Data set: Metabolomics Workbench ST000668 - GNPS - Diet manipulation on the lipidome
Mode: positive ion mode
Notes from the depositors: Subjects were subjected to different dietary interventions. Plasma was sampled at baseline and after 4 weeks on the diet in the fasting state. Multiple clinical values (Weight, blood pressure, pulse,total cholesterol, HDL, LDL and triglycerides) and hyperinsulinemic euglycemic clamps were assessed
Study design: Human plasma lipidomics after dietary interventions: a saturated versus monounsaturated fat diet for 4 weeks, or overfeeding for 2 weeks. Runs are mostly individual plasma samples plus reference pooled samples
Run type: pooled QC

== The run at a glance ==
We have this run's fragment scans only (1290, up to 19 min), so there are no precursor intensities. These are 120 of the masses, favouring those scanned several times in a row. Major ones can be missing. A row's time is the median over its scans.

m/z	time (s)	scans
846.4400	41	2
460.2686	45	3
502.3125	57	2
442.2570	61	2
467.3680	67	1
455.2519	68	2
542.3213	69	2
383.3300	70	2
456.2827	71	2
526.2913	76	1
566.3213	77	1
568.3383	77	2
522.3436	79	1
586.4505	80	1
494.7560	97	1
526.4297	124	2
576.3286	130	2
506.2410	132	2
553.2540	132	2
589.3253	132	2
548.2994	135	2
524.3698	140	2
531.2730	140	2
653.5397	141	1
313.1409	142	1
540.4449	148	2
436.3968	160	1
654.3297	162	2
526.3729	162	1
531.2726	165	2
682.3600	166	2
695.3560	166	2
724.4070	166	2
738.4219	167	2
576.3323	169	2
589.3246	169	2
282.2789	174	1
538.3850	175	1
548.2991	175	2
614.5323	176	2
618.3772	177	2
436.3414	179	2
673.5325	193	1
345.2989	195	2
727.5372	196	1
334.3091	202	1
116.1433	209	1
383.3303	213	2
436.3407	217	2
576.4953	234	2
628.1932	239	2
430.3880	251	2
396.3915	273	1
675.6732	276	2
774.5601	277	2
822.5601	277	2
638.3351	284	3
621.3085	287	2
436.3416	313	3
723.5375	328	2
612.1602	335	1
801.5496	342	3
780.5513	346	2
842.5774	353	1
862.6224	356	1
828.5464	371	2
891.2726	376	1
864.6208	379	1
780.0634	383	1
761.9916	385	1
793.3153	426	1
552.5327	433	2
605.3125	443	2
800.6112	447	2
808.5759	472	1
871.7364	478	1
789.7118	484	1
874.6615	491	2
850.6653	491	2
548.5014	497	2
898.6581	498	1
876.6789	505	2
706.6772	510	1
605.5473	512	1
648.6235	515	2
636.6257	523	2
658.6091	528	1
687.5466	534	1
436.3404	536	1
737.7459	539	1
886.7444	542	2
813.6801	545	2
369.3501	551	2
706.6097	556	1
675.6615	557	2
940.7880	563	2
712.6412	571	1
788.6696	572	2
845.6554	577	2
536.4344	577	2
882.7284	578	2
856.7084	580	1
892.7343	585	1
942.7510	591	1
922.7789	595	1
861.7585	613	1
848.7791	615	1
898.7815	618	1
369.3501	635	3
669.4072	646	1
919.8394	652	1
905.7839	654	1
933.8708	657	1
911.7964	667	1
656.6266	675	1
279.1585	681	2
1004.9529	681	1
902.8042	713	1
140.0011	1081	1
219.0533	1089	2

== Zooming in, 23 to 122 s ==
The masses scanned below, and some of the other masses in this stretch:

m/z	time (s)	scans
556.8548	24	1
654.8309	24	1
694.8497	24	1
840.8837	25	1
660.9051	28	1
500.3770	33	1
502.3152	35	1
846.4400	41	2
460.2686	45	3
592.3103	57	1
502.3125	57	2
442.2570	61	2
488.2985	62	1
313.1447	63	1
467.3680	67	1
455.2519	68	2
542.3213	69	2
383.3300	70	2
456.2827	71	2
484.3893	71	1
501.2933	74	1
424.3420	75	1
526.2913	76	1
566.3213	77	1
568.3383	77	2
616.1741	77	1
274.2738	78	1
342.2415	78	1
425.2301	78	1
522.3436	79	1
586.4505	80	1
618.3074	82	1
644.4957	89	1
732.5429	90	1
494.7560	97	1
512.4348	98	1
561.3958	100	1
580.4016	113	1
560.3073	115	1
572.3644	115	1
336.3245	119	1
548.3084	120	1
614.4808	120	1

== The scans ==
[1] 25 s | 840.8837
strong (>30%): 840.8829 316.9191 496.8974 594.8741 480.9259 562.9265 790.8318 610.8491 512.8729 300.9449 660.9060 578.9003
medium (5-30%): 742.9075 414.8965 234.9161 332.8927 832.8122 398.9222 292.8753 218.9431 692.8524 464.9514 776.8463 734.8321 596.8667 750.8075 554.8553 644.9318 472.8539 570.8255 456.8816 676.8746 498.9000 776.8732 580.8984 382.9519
Neutral losses: CH2O2 + H2O to 776.8732, H3PO4 to 742.9075. No confident formula. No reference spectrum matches.

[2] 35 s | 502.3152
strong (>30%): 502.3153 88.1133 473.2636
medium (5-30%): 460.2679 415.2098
Neutral losses: C3H6 to 460.2679. By mass alone: 88.1133 C5H14N+. No confident formula. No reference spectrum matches.

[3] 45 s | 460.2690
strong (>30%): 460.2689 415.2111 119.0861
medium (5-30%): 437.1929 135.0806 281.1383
Tentative composition C26H38NO6+. Estimated probability 0.59.
Fragment ions:
119.0861 C9H11+
135.0806 C9H11O+
281.1383 C15H21O5+ loss of C11H17NO
415.2111 C24H31O6+ loss of C2H7N
460.2689 C26H38NO6+ precursor

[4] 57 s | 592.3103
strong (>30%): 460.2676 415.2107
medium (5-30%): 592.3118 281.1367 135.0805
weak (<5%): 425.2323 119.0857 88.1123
Neutral losses: C5H8O4 to 460.2676. Ranked ion formulas (unconfirmed): C31H46NO10+ 0.21. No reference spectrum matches.

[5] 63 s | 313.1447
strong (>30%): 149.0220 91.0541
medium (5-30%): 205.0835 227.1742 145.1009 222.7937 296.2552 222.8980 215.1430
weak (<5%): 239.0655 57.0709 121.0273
Likely Benzyl butyl phthalate, CCCCOC(=O)c1ccccc1C(=O)OCc1ccccc1 or a close isomer (C19H20O4, [M+H]+). Estimated probability 0.79.
Fragment ions:
91.0541 C7H7+
145.1009 C11H13+ loss of C8H8O4
149.0220 C8H5O3+ loss of C11H16O
215.1430 C15H19O+ loss of C4H2O3
Structure candidates for C19H20O4 [M+H]+, most likely first:
44% Benzyl butyl phthalate, CCCCOC(=O)c1ccccc1C(=O)OCc1ccccc1
56% none of these

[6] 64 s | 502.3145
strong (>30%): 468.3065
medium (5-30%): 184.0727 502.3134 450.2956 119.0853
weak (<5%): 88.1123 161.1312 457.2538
By mass alone: 119.0853 C9H11+. Ranked ion formulas (unconfirmed): C29H44NO6+ 0.57. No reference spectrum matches.

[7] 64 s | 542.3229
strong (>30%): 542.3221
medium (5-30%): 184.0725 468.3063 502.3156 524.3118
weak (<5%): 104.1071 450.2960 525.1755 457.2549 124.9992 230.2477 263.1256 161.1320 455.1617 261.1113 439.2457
LPC 20:5, C28H48NO7P, [M+H]+; lysophosphatidylcholine by its class-specific fragments.
Fragment ions:
104.1071 C5H14NO+
124.9992 C2H6O4P+
184.0725 C5H15NO4P+
230.2477 C14H32NO+
450.2960 C22H45NO6P+ loss of C6H4O
524.3118 C28H47NO6P+ loss of H2O
542.3221 C28H49NO7P+ precursor

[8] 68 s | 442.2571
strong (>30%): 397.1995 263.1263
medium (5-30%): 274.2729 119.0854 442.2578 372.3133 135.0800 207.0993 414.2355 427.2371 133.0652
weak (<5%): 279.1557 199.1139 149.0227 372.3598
Neutral losses: C2H7N to 397.1995. By mass alone: 119.0854 C9H11+. No confident formula. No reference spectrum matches.

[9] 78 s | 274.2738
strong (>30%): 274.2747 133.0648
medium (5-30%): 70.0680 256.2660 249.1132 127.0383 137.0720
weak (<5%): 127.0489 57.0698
Tentative composition C16H36NO2+.

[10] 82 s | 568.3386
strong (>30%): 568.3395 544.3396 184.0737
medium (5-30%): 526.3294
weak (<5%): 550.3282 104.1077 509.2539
Lipid: LPC 22:6 (C30H50NO7P, [M+H]+).
Fragment ions:
104.1077 C5H14NO+
184.0737 C5H15NO4P+
526.3294 C28H49NO6P+ loss of C2H2O
550.3282 C30H49NO6P+ loss of H2O
568.3395 C30H51NO7P+ precursor

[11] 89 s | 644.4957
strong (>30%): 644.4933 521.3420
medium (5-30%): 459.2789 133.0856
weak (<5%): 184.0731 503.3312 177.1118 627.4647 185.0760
Tentative composition C32H70NO11+. This scan alone may not settle the call.

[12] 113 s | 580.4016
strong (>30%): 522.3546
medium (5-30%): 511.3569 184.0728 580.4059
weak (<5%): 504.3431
Ranked ion formulas (unconfirmed): C36H54NO5+ 0.08. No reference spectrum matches.

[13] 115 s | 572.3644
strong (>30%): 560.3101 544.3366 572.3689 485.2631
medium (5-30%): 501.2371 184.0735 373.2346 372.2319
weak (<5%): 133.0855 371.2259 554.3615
The ion is C30H55NO7P+. Estimated probability 1.00.
Fragment ions:
184.0735 C5H15NO4P+
372.2319 C19H35NO4P+
373.2346 C16H38O7P+ loss of C14H17N
485.2631 C25H42O7P+ loss of C5H13N
544.3366 C28H51NO7P+ loss of C2H4
572.3689 C30H55NO7P+ precursor

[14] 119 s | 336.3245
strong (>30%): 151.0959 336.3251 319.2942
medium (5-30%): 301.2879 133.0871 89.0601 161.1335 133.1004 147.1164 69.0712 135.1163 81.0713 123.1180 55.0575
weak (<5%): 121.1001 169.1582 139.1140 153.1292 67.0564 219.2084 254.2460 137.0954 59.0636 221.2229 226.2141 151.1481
Tentative composition C22H42NO+.

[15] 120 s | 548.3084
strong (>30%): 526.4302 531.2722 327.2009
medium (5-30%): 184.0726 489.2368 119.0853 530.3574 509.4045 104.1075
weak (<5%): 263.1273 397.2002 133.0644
Neutral losses: C3H9N to 489.2368. By mass alone: 119.0853 C9H11+, 104.1075 C5H14NO+. No confident formula. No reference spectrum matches.

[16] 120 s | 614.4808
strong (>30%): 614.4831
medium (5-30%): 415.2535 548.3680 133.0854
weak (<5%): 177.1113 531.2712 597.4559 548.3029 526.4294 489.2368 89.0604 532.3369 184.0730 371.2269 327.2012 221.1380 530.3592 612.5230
Tentative composition C31H68NO10+. Estimated probability 0.62.
Fragment ions:
89.0604 C4H9O2+
133.0854 C6H13O3+
177.1113 C8H17O4+
221.1380 C10H21O5+
327.2012 C14H31O8+
371.2269 C16H35O9+
415.2535 C18H39O10+ loss of C13H29N
597.4559 C31H65O10+ loss of NH3
614.4831 C31H68NO10+ precursor
Structure candidates for C31H64O10 [M+NH4]+, most likely first:
14% CCCCCCCCCCCCCOCCOCCOCCOCCOCCOCCOCCOCCOCCO
5% CC(C)CCCCCCCCCCOCCOCCOCCOCCOCCOCCOCCOCCOCCO
81% none of these

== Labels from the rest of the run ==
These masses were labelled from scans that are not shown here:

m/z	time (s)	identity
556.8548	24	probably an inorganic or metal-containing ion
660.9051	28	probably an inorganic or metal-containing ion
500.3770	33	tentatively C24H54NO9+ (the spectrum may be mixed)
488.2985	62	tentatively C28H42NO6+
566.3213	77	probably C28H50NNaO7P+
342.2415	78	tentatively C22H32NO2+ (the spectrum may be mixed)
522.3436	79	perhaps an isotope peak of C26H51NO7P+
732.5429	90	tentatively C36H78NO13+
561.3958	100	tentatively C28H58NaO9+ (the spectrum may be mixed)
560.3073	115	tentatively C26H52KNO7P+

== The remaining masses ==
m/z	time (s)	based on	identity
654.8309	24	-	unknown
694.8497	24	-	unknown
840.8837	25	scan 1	unknown
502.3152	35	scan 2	unknown
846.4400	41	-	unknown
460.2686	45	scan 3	tentatively C26H38NO6+
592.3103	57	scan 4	unknown
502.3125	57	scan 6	unknown
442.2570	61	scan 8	unknown
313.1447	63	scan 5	likely Benzyl butyl phthalate or an isomer, C19H20O4 [M+H]+, usually a lab contaminant
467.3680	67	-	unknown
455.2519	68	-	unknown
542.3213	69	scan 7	LPC 20:5, C28H48NO7P [M+H]+
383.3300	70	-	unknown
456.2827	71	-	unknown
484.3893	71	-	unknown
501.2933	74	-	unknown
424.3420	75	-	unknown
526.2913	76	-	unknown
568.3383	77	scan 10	LPC 22:6, C30H50NO7P [M+H]+
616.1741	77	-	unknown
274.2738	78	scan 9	tentatively C16H36NO2+
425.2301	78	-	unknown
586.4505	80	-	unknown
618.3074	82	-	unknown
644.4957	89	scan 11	tentatively C32H70NO11+
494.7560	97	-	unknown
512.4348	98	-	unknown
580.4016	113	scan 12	unknown
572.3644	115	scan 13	C30H55NO7P+
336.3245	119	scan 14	tentatively C22H42NO+
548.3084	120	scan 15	unknown
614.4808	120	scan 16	tentatively C31H68NO10+